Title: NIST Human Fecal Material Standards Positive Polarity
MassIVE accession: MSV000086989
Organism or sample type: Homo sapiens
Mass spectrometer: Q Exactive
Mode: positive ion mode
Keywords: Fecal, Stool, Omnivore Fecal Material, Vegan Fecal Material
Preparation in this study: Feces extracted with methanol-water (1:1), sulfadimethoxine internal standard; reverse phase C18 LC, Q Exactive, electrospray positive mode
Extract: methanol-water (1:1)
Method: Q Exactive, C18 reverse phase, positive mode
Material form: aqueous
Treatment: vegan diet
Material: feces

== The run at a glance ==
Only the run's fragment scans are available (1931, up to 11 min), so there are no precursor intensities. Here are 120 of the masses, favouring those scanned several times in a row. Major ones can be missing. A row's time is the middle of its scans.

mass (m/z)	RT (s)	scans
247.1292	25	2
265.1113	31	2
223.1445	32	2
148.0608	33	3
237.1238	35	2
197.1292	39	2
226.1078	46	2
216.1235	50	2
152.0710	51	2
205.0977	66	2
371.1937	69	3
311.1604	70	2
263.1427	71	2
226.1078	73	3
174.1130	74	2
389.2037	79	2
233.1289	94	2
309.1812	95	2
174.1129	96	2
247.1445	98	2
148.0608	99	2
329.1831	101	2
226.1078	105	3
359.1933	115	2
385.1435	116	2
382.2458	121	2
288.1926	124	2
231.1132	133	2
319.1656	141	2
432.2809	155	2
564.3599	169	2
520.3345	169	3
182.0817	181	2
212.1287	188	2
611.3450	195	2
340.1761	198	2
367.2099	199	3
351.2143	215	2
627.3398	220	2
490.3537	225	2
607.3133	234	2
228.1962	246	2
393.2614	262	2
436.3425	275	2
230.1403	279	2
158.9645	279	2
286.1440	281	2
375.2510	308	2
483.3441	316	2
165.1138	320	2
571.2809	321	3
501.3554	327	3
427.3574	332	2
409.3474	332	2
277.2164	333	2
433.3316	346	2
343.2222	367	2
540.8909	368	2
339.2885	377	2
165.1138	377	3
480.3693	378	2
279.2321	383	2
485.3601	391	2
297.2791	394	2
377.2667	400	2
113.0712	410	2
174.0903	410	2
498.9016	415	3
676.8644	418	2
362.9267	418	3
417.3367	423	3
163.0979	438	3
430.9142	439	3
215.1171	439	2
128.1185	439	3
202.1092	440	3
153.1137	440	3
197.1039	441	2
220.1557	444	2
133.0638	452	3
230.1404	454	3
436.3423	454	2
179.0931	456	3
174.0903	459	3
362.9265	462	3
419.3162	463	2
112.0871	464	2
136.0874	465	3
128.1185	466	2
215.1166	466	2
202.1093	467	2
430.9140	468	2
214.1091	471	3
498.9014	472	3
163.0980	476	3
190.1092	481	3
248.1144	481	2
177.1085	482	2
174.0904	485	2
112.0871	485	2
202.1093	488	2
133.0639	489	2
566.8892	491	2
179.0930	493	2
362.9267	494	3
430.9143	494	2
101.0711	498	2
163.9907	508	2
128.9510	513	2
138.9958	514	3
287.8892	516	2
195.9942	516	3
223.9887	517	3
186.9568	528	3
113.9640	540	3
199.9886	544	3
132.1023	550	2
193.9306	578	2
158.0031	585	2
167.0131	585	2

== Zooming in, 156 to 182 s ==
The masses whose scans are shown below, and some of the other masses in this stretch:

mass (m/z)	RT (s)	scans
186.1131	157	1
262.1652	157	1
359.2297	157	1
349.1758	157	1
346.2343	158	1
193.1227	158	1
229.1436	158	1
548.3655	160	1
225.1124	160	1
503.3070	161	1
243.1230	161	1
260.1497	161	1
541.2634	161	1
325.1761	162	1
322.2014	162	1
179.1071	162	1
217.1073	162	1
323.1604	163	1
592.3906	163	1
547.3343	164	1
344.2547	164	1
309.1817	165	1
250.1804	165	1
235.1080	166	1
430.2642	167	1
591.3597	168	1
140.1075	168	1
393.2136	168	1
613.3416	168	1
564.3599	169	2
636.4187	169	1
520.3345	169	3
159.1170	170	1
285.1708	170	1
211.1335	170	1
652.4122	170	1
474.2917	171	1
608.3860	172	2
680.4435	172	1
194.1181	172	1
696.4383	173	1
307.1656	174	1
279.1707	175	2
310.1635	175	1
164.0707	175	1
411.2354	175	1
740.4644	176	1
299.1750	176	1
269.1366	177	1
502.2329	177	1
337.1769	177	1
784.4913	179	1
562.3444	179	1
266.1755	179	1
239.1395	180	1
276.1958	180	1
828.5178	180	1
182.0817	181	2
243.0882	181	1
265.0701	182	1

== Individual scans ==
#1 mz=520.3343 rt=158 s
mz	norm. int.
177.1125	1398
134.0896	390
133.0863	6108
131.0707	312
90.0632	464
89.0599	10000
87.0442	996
undecaethylene glycol, C22H46O12, [M+NH4]+, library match (level 2). SMILES O(CCOCCO)CCOCCOCCOCCOCCOCCOCCOCCOCCO. (Organic oxygen compounds > Organooxygen compounds).
Assigned peaks: 177.1125 C8H17O4+ (*CCOCCOCCOCCO); 133.0863 C6H13O3+ (*CCOCCOCCO); 131.0707 C6H11O3+; 89.0599 C4H9O2+ (*CCOCCO); 87.0442 C4H7O2+

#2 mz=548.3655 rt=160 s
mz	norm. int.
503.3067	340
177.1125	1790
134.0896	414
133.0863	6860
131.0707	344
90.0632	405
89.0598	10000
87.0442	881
Likely formula C24H50O12 ([M+NH4]+, ion C24H54NO12+). Confidence 0.94. Likely class: Organooxygen compounds.
Ranked candidates for C24H50O12 [M+NH4]+: CCOCCOCCOCCOCCOCCOCCOCCOCCOCCOCCOCCO (in silico) (0.13); none of these (0.87)
Assigned peaks: 177.1125 C8H17O4+; 133.0863 C6H13O3+; 89.0598 C4H9O2+; 87.0442 C4H7O2+

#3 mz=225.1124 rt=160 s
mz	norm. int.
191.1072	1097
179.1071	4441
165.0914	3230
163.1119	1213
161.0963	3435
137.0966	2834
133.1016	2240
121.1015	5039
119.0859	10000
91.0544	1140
The ion is C12H17O4+. Confidence 1.00.
Assigned peaks: 179.1071 C11H15O2+ (CH2O2 lost); 165.0914 C10H13O2+ (C2H4O2 lost); 163.1119 C11H15O+ (CH2O3 lost); 161.0963 C11H13O+ (CH2O2 + H2O lost); 137.0966 C9H13O+ (C3H4O3 lost); 133.1016 C10H13+ (C2H4O4 lost); 121.1015 C9H13+ (C3H4O4 lost); 119.0859 C9H11+ (C3H6O4 lost); 91.0544 C7H7+ (C5H10O4 lost)

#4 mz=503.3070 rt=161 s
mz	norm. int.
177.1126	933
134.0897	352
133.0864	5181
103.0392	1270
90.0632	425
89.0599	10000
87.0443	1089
undecaethylene glycol, C22H46O12, [M+H]+, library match (level 2). SMILES C(COCCOCCOCCOCCOCCOCCOCCOCCOCCO)OCCO. (Organooxygen compounds).
Assigned peaks: 177.1126 C8H17O4+ (*CCOCCOCCOCCO); 133.0864 C6H13O3+ (*CCOCCOCCO); 89.0599 C4H9O2+ (*CCOCCO); 87.0443 C4H7O2+

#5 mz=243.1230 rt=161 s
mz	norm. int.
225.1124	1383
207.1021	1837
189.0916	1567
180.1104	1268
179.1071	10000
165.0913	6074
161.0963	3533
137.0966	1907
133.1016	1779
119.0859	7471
Likely formula C12H18O5 ([M+H]+, ion C12H19O5+). Confidence 0.97.
Assigned peaks: 225.1124 C12H17O4+ (H2O lost); 207.1021 C12H15O3+ (2 H2O lost); 189.0916 C12H13O2+ (3 H2O lost); 179.1071 C11H15O2+ (CH2O2 + H2O lost); 165.0913 C10H13O2+ (C2H6O3 lost); 161.0963 C11H13O+; 137.0966 C9H13O+ (C3H6O4 lost); 133.1016 C10H13+ (C2H6O5 lost); 119.0859 C9H11+ (C3H8O5 lost)

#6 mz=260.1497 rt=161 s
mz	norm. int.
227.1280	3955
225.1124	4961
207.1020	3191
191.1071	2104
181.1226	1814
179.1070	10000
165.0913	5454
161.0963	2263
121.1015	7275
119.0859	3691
Comes out with scan 5, and the two masses fit one molecule, C12H18O5, as [M+H]+ there and [M+NH4]+ here. The ion is then C12H22NO5+.
Assigned peaks: 225.1124 C12H17O4+ (H2O + NH3 lost); 207.1020 C12H15O3+ (2 H2O + NH3 lost); 181.1226 C11H17O2+ (CH5NO3 lost); 179.1070 C11H15O2+; 165.0913 C10H13O2+; 161.0963 C11H13O+; 121.1015 C9H13+ (C3H9NO5 lost); 119.0859 C9H11+

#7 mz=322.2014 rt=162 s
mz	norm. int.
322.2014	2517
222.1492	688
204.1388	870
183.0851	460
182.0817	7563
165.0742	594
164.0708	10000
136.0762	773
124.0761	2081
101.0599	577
The ion is C18H28NO4+. Confidence 1.00.
Assigned peaks: 322.2014 C18H28NO4+ (precursor); 222.1492 C13H20NO2+ (C5H8O2 lost); 204.1388 C13H18NO+ (C5H10O3 lost); 182.0817 C9H12NO3+ (C9H16O lost); 164.0708 C9H10NO2+ (C9H18O2 lost); 136.0762 C8H10NO+ (C10H18O3 lost); 124.0761 C7H10NO+ (C11H18O3 lost); 101.0599 C5H9O2+

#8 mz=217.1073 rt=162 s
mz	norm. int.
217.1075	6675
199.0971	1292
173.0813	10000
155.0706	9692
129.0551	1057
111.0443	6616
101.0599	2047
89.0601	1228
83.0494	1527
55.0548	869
The ion is C10H17O5+. Confidence 0.99.
Assigned peaks: 217.1075 C10H17O5+ (precursor); 199.0971 C10H15O4+ (H2O lost); 173.0813 C8H13O4+ (C2H4O lost); 155.0706 C8H11O3+ (C2H6O2 lost); 129.0551 C6H9O3+ (C4H8O2 lost); 111.0443 C6H7O2+ (C4H10O3 lost); 101.0599 C5H9O2+ (C5H8O3 lost); 89.0601 C4H9O2+ (C6H8O3 lost); 83.0494 C5H7O+ (C5H10O4 lost); 55.0548 C4H7+ (C6H10O5 lost)

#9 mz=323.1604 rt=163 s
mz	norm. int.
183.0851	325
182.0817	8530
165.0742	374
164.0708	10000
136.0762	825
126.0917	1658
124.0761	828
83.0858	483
Best ion formula, uncertain: C16H23N2O5+. Confidence 0.51.
Assigned peaks: 182.0817 C9H12NO3+ (C7H11NO2 lost); 164.0708 C9H10NO2+ (C7H13NO3 lost); 136.0762 C8H10NO+ (C8H13NO4 lost); 126.0917 C7H12NO+ (C9H11NO4 lost); 124.0761 C7H10NO+ (C9H13NO4 lost); 83.0858 C6H11+

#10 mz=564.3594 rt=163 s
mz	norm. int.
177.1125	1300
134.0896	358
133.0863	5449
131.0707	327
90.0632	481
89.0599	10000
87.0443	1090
[M+NH4]+, C24H50O13, OCCOCCOCCOCCOCCOCCOCCOCCOCCOCCOCCOCCO, dodecaethylene glycol [level 2]. Compound class: Organic oxygen compounds > Organooxygen compounds.
Assigned peaks: 177.1125 C8H17O4+ (*CCOCCOCCOCCO); 133.0863 C6H13O3+ (*CCOCCOCCO); 131.0707 C6H11O3+; 89.0599 C4H9O2+ (*CCOCCO); 87.0443 C4H7O2+

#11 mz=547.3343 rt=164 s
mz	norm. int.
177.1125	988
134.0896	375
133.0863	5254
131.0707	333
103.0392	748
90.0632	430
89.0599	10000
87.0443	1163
Comes out with scan 10, and together they fit one molecule, C24H50O13, as [M+NH4]+ there and [M+H]+ here. Likely dodecaethylene glycol, OCCOCCOCCOCCOCCOCCOCCOCCOCCOCCOCCOCCO (C24H50O13, [M+H]+). Confidence 0.84. Likely class: Organooxygen compounds.
Ranked candidates for C24H50O13 [M+H]+: dodecaethylene glycol, OCCOCCOCCOCCOCCOCCOCCOCCOCCOCCOCCOCCO (0.84); none of these (0.16)
Assigned peaks: 177.1125 C8H17O4+ (*CCOCCOCCOCCO); 133.0863 C6H13O3+ (*CCOCCOCCO); 103.0392 C4H7O3+; 89.0599 C4H9O2+ (*CCOCCO); 87.0443 C4H7O2+

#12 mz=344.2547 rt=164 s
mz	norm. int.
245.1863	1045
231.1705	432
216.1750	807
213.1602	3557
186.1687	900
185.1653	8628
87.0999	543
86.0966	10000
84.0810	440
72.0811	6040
Likely formula C17H33N3O4 ([M+H]+, ion C17H34N3O4+). Confidence 0.99. Likely class: Polypeptides.
Ranked candidates for C17H33N3O4 [M+H]+: Val-Ile-Ile, CCC(C)C(NC(=O)C(NC(=O)C(N)C(C)C)C(C)CC)C(=O)O (0.06); Val-Ile-Leu, CCC(C)C(NC(=O)C(N)C(C)C)C(=O)NC(CC(C)C)C(=O)O (0.04); Val-Leu-Ile, CCC(C)C(NC(=O)C(CC(C)C)NC(=O)C(N)C(C)C)C(=O)O (0.03); none of these (0.87)
Assigned peaks: 245.1863 C12H25N2O3+ (C5H9NO lost); 231.1705 C11H23N2O3+ (C6H11NO lost); 216.1750 C15H22N+; 213.1602 C11H21N2O2+ (C6H13NO2 lost); 185.1653 C10H21N2O+ (C7H13NO3 lost); 86.0966 C5H12N+; 84.0810 C5H10N+; 72.0811 C4H10N+

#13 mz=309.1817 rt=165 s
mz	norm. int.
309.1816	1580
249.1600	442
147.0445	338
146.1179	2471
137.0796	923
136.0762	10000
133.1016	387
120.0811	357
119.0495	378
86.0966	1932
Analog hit: H-Tyr-Leu-OH | CC(C)CC(NC(=O)C(N)Cc1ccc(O)cc1)C(=O)O | [M+H]+ | delta +14.0157 | +CH2. Likely C16H24N2O4, observed as [M+H]+. Most simply one more CH2 (methylated form or homolog), position undetermined. The formula is firmer than the structure.
Assigned peaks: 309.1816 C16H25N2O4+ (precursor); 249.1600 C14H21N2O2+ (C2H4O2 lost); 146.1179 C7H16NO2+ (C9H9NO2 lost); 136.0762 C8H10NO+ (C8H15NO3 lost); 120.0811 C8H10N+ (C8H15NO4 lost); 119.0495 C8H7O+ (C8H18N2O3 lost); 86.0966 C5H12N+

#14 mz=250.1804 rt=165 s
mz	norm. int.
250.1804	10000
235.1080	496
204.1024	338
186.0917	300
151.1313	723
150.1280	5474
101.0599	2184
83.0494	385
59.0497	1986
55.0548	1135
The ion is C15H24NO2+. Confidence 1.00.
Assigned peaks: 250.1804 C15H24NO2+ (precursor); 150.1280 C10H16N+ (C5H8O2 lost); 101.0599 C5H9O2+ (C10H15N lost); 83.0494 C5H7O+ (C10H17NO lost); 59.0497 C3H7O+ (C12H17NO lost); 55.0548 C4H7+ (C11H17NO2 lost)

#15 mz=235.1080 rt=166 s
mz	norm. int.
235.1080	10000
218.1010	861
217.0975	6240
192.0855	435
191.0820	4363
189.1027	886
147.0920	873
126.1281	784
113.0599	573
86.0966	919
[M+H]+ of C12H14N2O3; best candidate, uncertain: 4-(2-hydroxyethyl)-6,7-dimethyl-1H-quinoxaline-2,3-dione, Cc1cc2[nH]c(=O)c(=O)n(CCO)c2cc1C. Confidence 0.55.
Ranked candidates for C12H14N2O3 [M+H]+: 4-(2-hydroxyethyl)-6,7-dimethyl-1H-quinoxaline-2,3-dione, Cc1cc2[nH]c(=O)c(=O)n(CCO)c2cc1C (0.55); none of these (0.45)
Assigned peaks: 235.1080 C12H15N2O3+ (precursor); 217.0975 C12H13N2O2+ (H2O lost); 191.0820 C10H11N2O2+ (C2H4O lost); 189.1027 C11H13N2O+ (CH2O2 lost); 147.0920 C9H11N2+ (C3H4O3 lost); 113.0599 C6H9O2+ (C6H6N2O lost)

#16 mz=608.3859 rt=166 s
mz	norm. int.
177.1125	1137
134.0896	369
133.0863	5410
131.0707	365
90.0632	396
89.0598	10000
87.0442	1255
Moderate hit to HO-PEG13-OH, C(COCCOCCOCCOCCOCCOCCOCCOCCOCCOCCOCCO)OCCO; C26H54O14 as [M+NH4]+. The formula is firmer than the structure.
Assigned peaks: 177.1125 C8H17O4+; 133.0863 C6H13O3+; 89.0598 C4H9O2+; 87.0442 C4H7O2+

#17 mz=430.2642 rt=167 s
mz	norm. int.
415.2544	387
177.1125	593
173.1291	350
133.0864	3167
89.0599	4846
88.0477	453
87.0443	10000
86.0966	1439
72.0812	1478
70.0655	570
Likely formula C18H36O10 ([M+NH4]+, ion C18H40NO10+). Confidence 0.96.
Ranked candidates for C18H36O10 [M+NH4]+: CC(=O)OCCOCCOCCOCCOCCOCCOCCOCCO (in silico) (0.19); OCCOCCOCCOC=COCCOCCOCCOCCOCCO (0.04); none of these (0.77)
Assigned peaks: 177.1125 C8H17O4+; 133.0864 C6H13O3+; 89.0599 C4H9O2+; 87.0443 C4H7O2+

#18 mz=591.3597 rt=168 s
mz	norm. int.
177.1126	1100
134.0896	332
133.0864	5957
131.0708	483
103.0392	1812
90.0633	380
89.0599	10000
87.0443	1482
Elutes with scan 16, and together they fit one molecule, C26H54O14, as [M+NH4]+ there and [M+H]+ here. Tentative: HO-PEG13-OH (C26H54O14, [M+H]+), OCCOCCOCCOCCOCCOCCOCCOCCOCCOCCOCCOCCOCCO, or a close isomer.
Assigned peaks: 177.1126 C8H17O4+; 133.0864 C6H13O3+; 131.0708 C6H11O3+; 89.0599 C4H9O2+; 87.0443 C4H7O2+

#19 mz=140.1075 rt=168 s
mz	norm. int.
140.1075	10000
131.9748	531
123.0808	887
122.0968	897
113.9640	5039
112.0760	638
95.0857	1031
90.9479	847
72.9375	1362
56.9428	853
Best ion formula, uncertain: C8H14NO+.

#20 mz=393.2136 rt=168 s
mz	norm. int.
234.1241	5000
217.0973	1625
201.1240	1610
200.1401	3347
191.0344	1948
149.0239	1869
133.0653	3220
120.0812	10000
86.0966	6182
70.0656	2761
Tentatively Asn-Ile-Phe, CCC(C)C(NC(=O)C(N)CC(N)=O)C(=O)NC(Cc1ccccc1)C(=O)O or a related isomer (C19H28N4O5, [M+H]+). Confidence 0.51. Likely class: Polypeptides.
Assigned peaks: 234.1241 C12H16N3O2+ (C7H13NO3 lost); 217.0973 C12H13N2O2+ (C7H16N2O3 lost); 201.1240 C9H17N2O3+ (C10H12N2O2 lost); 200.1401 C9H18N3O2+ (C10H11NO3 lost); 191.0344 C10H7O4+; 149.0239 C8H5O3+; 133.0653 C9H9O+; 120.0812 C8H10N+; 86.0966 C5H12N+; 70.0656 C4H8N+

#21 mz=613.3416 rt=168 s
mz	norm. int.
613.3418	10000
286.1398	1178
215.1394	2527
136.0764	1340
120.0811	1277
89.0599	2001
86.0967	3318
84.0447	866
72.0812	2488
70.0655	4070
Appears at about the same time as scan 16, and together they fit one molecule, C26H54O14, as [M+NH4]+ there and [M+Na]+ here. Without that clue: Fragments with one fitting formula: 136.0764 C8H10NO+, 120.0811 C8H10N+, 89.0599 C4H9O2+, 86.0967 C5H12N+, 84.0447 C4H6NO+, 72.0812 C4H10N+, 70.0655 C4H8N+. Possible markers: 136.0764 (tyrosine immonium), 120.0811 (phenylalanine immonium), 89.0599 (polyethylene glycol unit).

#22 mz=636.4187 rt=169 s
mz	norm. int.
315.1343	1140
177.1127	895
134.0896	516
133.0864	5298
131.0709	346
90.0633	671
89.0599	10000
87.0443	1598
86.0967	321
Likely formula C28H58O14 ([M+NH4]+, ion C28H62NO14+). Confidence 0.93. Likely class: Organooxygen compounds.
Ranked candidates for C28H58O14 [M+NH4]+: CCOCCOCCOCCOCCOCCOCCOCCOCCOCCOCCOCCOCCOCCO (0.19); OCCOCCOCCOCCOCCOCCOCCCCOCCOCCOCCOCCOCCOCCO (in silico) (0.13); none of these (0.68)
Assigned peaks: 177.1127 C8H17O4+; 133.0864 C6H13O3+; 89.0599 C4H9O2+; 87.0443 C4H7O2+

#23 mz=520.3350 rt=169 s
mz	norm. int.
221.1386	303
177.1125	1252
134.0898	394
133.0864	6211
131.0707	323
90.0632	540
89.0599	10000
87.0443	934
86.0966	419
[M+NH4]+, C22H46O12, OCCOCCOCCOCCOCCOCCOCCOCCOCCOCCOCCO, undecaethylene glycol [level 2]. Belongs to Organic oxygen compounds / Organooxygen compounds.
Assigned peaks: 221.1386 C10H21O5+ (*CCOCCOCCOCCOCCO); 177.1125 C8H17O4+ (*CCOCCOCCOCCO); 133.0864 C6H13O3+ (*CCOCCOCCO); 131.0707 C6H11O3+; 89.0599 C4H9O2+ (*CCOCCO); 87.0443 C4H7O2+

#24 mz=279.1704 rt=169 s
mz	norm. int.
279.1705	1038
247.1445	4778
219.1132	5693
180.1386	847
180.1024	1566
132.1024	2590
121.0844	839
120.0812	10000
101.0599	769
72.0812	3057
The ion is C15H23N2O3+. Confidence 0.98. Likely class: Carboxylic acids and derivatives.
Assigned peaks: 279.1705 C15H23N2O3+ (precursor); 247.1445 C14H19N2O2+ (CH4O lost); 219.1132 C12H15N2O2+ (C3H8O lost); 180.1386 C11H18NO+ (C4H5NO2 lost); 180.1024 C10H14NO2+ (C5H9NO lost); 132.1024 C6H14NO2+ (C9H9NO lost); 120.0812 C8H10N+ (C7H13NO3 lost); 101.0599 C5H9O2+ (C10H14N2O lost); 72.0812 C4H10N+

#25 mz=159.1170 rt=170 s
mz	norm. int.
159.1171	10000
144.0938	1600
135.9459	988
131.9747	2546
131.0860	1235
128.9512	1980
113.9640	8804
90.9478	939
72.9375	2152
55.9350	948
The ion is C12H15+. May be an in-source fragment. Much of the strong signal is not assigned to this ion.

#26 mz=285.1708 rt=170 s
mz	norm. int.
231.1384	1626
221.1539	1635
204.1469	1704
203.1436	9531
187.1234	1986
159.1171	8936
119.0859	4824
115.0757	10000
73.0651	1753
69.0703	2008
Likely formula C15H24O5 ([M+H]+, ion C15H25O5+). Confidence 0.77.
Assigned peaks: 231.1384 C15H19O2+ (3 H2O lost); 221.1539 C14H21O2+ (CH2O2 + H2O lost); 203.1436 C14H19O+; 159.1171 C12H15+; 119.0859 C9H11+ (C6H14O5 lost); 115.0757 C6H11O2+ (C9H14O3 lost); 73.0651 C4H9O+; 69.0703 C5H9+

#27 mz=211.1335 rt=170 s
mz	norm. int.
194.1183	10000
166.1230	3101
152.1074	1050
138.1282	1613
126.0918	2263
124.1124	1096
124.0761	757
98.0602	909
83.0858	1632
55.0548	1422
Best ion formula, uncertain: C12H19O3+. Another ion of the same compound would help confirm this. Much of the strong signal is not assigned to this ion.

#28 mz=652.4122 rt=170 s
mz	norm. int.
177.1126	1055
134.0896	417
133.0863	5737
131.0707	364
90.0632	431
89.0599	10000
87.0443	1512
C28H58O15, [M+NH4]+: HO-PEG14-OH or an isomer (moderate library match). OCCOCCOCCOCCOCCOCCOCCOCCOCCOCCOCCOCCOCCOCCO.
Assigned peaks: 177.1126 C8H17O4+; 133.0863 C6H13O3+; 131.0707 C6H11O3+; 89.0599 C4H9O2+; 87.0443 C4H7O2+

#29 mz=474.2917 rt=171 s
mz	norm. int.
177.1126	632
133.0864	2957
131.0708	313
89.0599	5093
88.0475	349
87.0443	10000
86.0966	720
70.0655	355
Likely formula C20H40O11 ([M+NH4]+, ion C20H44NO11+). Confidence 0.98. Likely class: Organooxygen compounds.
Ranked candidates for C20H40O11 [M+NH4]+: CC(=O)OCCOCCOCCOCCOCCOCCOCCOCCOCCO (in silico) (0.23); none of these (0.77)
Assigned peaks: 177.1126 C8H17O4+; 133.0864 C6H13O3+; 89.0599 C4H9O2+; 87.0443 C4H7O2+

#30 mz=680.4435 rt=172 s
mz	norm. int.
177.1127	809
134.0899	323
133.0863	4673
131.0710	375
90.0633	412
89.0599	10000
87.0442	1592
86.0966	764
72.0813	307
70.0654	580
Likely formula C30H62O15 ([M+NH4]+, ion C30H66NO15+). Confidence 0.85. Likely class: Organooxygen compounds.
Ranked candidates for C30H62O15 [M+NH4]+: CCOCCOCCOCCOCCOCCOCCOCCOCCOCCOCCOCCOCCOCCOCCO (0.43); OCCOCCOCCOCCOCCOCCOCCCCOCCOCCOCCOCCOCCOCCOCCO (0.17); none of these (0.40)
Assigned peaks: 177.1127 C8H17O4+; 133.0863 C6H13O3+; 89.0599 C4H9O2+; 87.0442 C4H7O2+

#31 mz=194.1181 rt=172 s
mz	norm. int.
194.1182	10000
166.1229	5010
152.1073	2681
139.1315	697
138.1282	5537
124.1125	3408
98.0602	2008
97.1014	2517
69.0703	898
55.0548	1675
The ion is C11H16NO2+. Confidence 0.92.
Assigned peaks: 194.1182 C11H16NO2+ (precursor); 166.1229 C10H16NO+ (CO lost); 152.1073 C9H14NO+ (C2H2O lost); 138.1282 C9H16N+ (C2O2 lost); 124.1125 C8H14N+ (C3H2O2 lost); 98.0602 C5H8NO+ (C6H8O lost); 97.1014 C7H13+ (C4H3NO2 lost); 69.0703 C5H9+ (C6H7NO2 lost); 55.0548 C4H7+ (C7H9NO2 lost)

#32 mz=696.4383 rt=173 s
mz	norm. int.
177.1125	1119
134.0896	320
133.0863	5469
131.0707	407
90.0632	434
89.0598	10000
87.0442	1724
Likely HO-PEG15-OH, OCCOCCOCCOCCOCCOCCOCCOCCOCCOCCOCCOCCOCCOCCOCCO (C30H62O16, [M+NH4]+). Confidence 0.89. Likely class: Organooxygen compounds.
Ranked candidates for C30H62O16 [M+NH4]+: HO-PEG15-OH, OCCOCCOCCOCCOCCOCCOCCOCCOCCOCCOCCOCCOCCOCCOCCO (0.89); none of these (0.11)
Assigned peaks: 177.1125 C8H17O4+ (*CCOCCOCCOCCO); 133.0863 C6H13O3+ (*CCOCCOCCO); 131.0707 C6H11O3+; 89.0598 C4H9O2+ (*CCOCCO); 87.0442 C4H7O2+

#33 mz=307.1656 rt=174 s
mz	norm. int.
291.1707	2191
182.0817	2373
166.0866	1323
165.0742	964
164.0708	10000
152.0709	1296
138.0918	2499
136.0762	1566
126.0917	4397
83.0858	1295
Best ion formula, uncertain: C16H23N2O4+. Confidence 0.51.
Assigned peaks: 182.0817 C9H12NO3+ (C7H11NO lost); 166.0866 C9H12NO2+ (C7H11NO2 lost); 164.0708 C9H10NO2+ (C7H13NO2 lost); 152.0709 C8H10NO2+ (C8H13NO2 lost); 138.0918 C8H12NO+ (C8H11NO3 lost); 136.0762 C8H10NO+ (C8H13NO3 lost); 126.0917 C7H12NO+ (C9H11NO3 lost); 83.0858 C6H11+

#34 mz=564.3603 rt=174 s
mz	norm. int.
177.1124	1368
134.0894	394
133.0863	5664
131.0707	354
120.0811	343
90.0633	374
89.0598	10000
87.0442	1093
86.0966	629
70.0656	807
The ion is C24H54NO13+. Confidence 1.00. Likely class: Organooxygen compounds.
Assigned peaks: 177.1124 C8H17O4+; 133.0863 C6H13O3+; 89.0598 C4H9O2+; 87.0442 C4H7O2+

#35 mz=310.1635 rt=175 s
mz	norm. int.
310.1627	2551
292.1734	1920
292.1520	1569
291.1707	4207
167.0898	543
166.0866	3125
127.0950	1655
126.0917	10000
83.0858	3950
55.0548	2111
Fragments with one fitting formula: 126.0917 C7H12NO+, 83.0858 C6H11+, 55.0548 C4H7+.

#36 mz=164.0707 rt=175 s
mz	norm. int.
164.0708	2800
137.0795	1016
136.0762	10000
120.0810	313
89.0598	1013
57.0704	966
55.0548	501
The ion is C9H10NO2+. Confidence 0.95.
Assigned peaks: 164.0708 C9H10NO2+ (precursor); 136.0762 C8H10NO+ (CO lost); 55.0548 C4H7+ (C5H3NO2 lost)

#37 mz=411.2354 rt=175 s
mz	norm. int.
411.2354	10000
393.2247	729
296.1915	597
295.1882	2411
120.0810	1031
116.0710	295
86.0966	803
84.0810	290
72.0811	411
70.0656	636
Neutral losses: H2O to 393.2247. Fragments with one fitting formula: 120.0810 C8H10N+, 116.0710 C5H10NO2+, 86.0966 C5H12N+, 84.0810 C5H10N+, 72.0811 C4H10N+, 70.0656 C4H8N+. Possible markers: 120.0810 (phenylalanine immonium), 86.0966 (leucine or isoleucine immonium), 70.0656 (proline immonium).

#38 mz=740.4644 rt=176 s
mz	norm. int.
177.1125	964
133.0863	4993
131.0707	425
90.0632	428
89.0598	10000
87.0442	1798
Likely HO-PEG16-OH, OCCOCCOCCOCCOCCOCCOCCOCCOCCOCCOCCOCCOCCOCCOCCOCCO (C32H66O17, [M+NH4]+). Confidence 0.84. Likely class: Organooxygen compounds.
Ranked candidates for C32H66O17 [M+NH4]+: HO-PEG16-OH, OCCOCCOCCOCCOCCOCCOCCOCCOCCOCCOCCOCCOCCOCCOCCOCCO (0.84); none of these (0.16)
Assigned peaks: 177.1125 C8H17O4+ (*CCOCCOCCOCCO); 133.0863 C6H13O3+ (*CCOCCOCCO); 131.0707 C6H11O3+; 89.0598 C4H9O2+ (*CCOCCO); 87.0442 C4H7O2+

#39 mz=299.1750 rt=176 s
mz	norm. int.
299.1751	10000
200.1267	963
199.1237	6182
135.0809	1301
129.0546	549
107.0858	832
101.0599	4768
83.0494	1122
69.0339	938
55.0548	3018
Fragments with one fitting formula: 135.0809 C9H11O+, 107.0858 C8H11+, 101.0599 C5H9O2+, 83.0494 C5H7O+, 69.0339 C4H5O+, 55.0548 C4H7+. Tentative formulas, best first: C18H23N2O2+, score 0.18.

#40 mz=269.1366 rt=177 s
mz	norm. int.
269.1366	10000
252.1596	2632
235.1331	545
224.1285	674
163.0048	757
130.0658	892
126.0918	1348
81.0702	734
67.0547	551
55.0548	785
Fragments with one fitting formula: 130.0658 C9H8N+, 126.0918 C7H12NO+, 81.0702 C6H9+, 67.0547 C5H7+, 55.0548 C4H7+. Possible markers: 130.0658 (indole methylene).

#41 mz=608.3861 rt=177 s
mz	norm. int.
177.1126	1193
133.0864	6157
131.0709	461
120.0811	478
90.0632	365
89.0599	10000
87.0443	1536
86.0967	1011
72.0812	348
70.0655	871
The ion is C26H58NO14+. Confidence 0.99. Likely class: Organooxygen compounds.
Assigned peaks: 177.1126 C8H17O4+; 133.0864 C6H13O3+; 131.0709 C6H11O3+; 89.0599 C4H9O2+; 87.0443 C4H7O2+

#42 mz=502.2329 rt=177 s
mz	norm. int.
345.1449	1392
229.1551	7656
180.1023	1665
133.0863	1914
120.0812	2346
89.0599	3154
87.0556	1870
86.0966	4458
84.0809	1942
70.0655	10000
Fragments with one fitting formula: 133.0863 C6H13O3+, 120.0812 C8H10N+, 89.0599 C4H9O2+, 87.0556 C3H7N2O+, 86.0966 C5H12N+, 84.0809 C5H10N+, 70.0655 C4H8N+. Possible markers: 133.0863 (polyethylene glycol unit), 120.0812 (phenylalanine immonium), 89.0599 (polyethylene glycol unit).

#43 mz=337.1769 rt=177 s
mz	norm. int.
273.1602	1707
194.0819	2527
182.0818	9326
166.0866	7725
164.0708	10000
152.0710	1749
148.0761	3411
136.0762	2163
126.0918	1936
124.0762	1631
Likely formula C17H24N2O5 ([M+H]+, ion C17H25N2O5+). Confidence 0.81.
Assigned peaks: 273.1602 C16H21N2O2+ (CH2O2 + H2O lost); 194.0819 C10H12NO3+ (C7H13NO2 lost); 182.0818 C9H12NO3+ (C8H13NO2 lost); 166.0866 C9H12NO2+ (C8H13NO3 lost); 164.0708 C9H10NO2+ (C8H15NO3 lost); 152.0710 C8H10NO2+ (C9H15NO3 lost); 148.0761 C9H10NO+ (C8H15NO4 lost); 136.0762 C8H10NO+; 126.0918 C7H12NO+; 124.0762 C7H10NO+

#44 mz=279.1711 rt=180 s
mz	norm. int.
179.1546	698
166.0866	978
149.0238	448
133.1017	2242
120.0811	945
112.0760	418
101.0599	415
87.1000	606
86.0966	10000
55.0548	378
Likely formula C15H22N2O3 ([M+H]+, ion C15H23N2O3+). Confidence 0.97. Likely class: Carboxylic acids and derivatives.
Ranked candidates for C15H22N2O3 [M+H]+: H-Leu-Phe-OH, CC(C)CC(N)C(=O)NC(Cc1ccccc1)C(=O)O (0.18); H-Ile-Phe, CCC(C)C(N)C(=O)NC(Cc1ccccc1)C(=O)O (0.13); none of these (0.69)
Assigned peaks: 179.1546 C11H19N2+ (C4H4O3 lost); 166.0866 C9H12NO2+ (C6H11NO lost); 149.0238 C8H5O3+ (C7H18N2 lost); 133.1017 C10H13+ (C5H10N2O3 lost); 120.0811 C8H10N+ (C7H13NO3 lost); 112.0760 C6H10NO+ (C9H13NO2 lost); 101.0599 C5H9O2+ (C10H14N2O lost); 86.0966 C5H12N+ (C10H11NO3 lost)

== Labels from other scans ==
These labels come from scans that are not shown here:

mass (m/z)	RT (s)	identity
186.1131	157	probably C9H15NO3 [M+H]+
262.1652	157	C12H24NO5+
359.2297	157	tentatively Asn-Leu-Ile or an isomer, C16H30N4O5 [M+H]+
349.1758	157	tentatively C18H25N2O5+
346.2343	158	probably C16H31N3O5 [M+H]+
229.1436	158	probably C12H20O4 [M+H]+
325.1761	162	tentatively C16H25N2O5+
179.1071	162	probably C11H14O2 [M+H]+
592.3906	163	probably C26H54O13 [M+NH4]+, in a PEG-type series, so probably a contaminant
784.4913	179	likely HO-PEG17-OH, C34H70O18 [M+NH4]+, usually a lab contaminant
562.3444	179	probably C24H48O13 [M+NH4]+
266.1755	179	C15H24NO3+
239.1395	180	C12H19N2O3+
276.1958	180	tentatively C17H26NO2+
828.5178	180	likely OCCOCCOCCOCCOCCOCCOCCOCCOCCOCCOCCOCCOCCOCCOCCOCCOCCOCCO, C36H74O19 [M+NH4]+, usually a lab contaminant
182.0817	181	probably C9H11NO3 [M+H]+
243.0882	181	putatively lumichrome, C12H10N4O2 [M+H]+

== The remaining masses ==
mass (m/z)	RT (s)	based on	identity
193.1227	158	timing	probably [M+H-2H2O]+ of the molecule that gives 229.1436 (C12H20O4)
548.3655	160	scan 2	probably C24H50O12 [M+NH4]+, in a PEG-type series, so probably a contaminant
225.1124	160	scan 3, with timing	probably [M+H-H2O]+ of the molecule that gives 243.1230 (C12H18O5)
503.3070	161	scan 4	putatively undecaethylene glycol, C22H46O12 [M+H]+, usually a lab contaminant
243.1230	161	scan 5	probably C12H18O5 [M+H]+
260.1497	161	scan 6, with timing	probably [M+NH4]+ of the molecule that gives 243.1230 (C12H18O5)
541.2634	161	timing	probably [M+K]+ of the molecule that gives 503.3070 (putatively undecaethylene glycol), usually a lab contaminant
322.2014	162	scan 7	C18H28NO4+
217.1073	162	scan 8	C10H17O5+
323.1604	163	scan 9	tentatively C16H23N2O5+
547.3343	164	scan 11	likely dodecaethylene glycol, C24H50O13 [M+H]+, usually a lab contaminant
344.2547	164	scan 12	probably C17H33N3O4 [M+H]+
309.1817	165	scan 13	probably C16H24N2O4 [M+H]+
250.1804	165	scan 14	C15H24NO2+
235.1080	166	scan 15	tentatively 4-(2-hydroxyethyl)-6,7-dimethyl-1H-quinoxaline-2,3-dione, C12H14N2O3 [M+H]+
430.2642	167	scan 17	probably C18H36O10 [M+NH4]+
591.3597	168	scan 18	tentatively HO-PEG13-OH or an isomer, C26H54O14 [M+H]+, usually a lab contaminant
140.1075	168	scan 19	tentatively C8H14NO+
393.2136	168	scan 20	tentatively Asn-Ile-Phe or an isomer, C19H28N4O5 [M+H]+
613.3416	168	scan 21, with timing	probably [M+Na]+ of the molecule that gives 591.3597 (tentatively HO-PEG13-OH or an isomer), usually a lab contaminant
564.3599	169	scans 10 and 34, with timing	probably [M+NH4]+ of the molecule that gives 547.3343 (likely dodecaethylene glycol), usually a lab contaminant
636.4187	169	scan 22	probably C28H58O14 [M+NH4]+, in a PEG-type series, so probably a contaminant
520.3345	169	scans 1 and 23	putatively undecaethylene glycol, C22H46O12 [M+NH4]+, usually a lab contaminant
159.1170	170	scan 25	probably C12H15+ (the spectrum may be mixed)
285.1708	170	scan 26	probably C15H24O5 [M+H]+
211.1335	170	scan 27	tentatively C12H19O3+ (the spectrum may be mixed)
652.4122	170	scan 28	tentatively HO-PEG14-OH or an isomer, C28H58O15 [M+NH4]+, usually a lab contaminant
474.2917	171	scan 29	probably C20H40O11 [M+NH4]+
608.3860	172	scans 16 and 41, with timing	probably [M+NH4]+ of the molecule that gives 591.3597 (tentatively HO-PEG13-OH or an isomer), usually a lab contaminant
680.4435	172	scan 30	probably C30H62O15 [M+NH4]+, in a PEG-type series, so probably a contaminant
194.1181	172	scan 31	C11H16NO2+
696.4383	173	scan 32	likely HO-PEG15-OH, C30H62O16 [M+NH4]+, usually a lab contaminant
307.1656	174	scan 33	tentatively C16H23N2O4+
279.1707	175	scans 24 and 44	probably C15H22N2O3 [M+H]+
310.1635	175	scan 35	not assigned
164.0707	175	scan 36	C9H10NO2+
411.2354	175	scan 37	not assigned
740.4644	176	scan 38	likely HO-PEG16-OH, C32H66O17 [M+NH4]+, usually a lab contaminant
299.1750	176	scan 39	not assigned
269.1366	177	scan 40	not assigned
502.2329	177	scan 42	not assigned
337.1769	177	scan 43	probably C17H24N2O5 [M+H]+
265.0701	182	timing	probably [M+Na]+ of the molecule that gives 243.0882 (putatively lumichrome)

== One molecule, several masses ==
- At 158 s, 2 masses probably come from one molecule, C12H20O4: 229.1436 [M+H]+ and 193.1227 [M+H-2H2O]+.
- At 161 s, 2 masses probably come from one molecule, putatively undecaethylene glycol (C22H46O12), usually a lab contaminant: 503.3070 [M+H]+ and 541.2634 [M+K]+.
- At 161 s, 3 masses probably come from one molecule, C12H18O5: 243.1230 [M+H]+, 260.1497 [M+NH4]+ and 225.1124 [M+H-H2O]+.
- At 164 s, 2 masses probably come from one molecule, likely dodecaethylene glycol (C24H50O13), usually a lab contaminant: 547.3343 [M+H]+ and 564.3599 [M+NH4]+.
- At 168 s, 3 masses probably come from one molecule, tentatively HO-PEG13-OH or an isomer (C26H54O14), usually a lab contaminant: 591.3597 [M+H]+, 613.3416 [M+Na]+ and 608.3860 [M+NH4]+.
- At 181 s, 2 masses probably come from one molecule, putatively lumichrome (C12H10N4O2): 243.0882 [M+H]+ and 265.0701 [M+Na]+.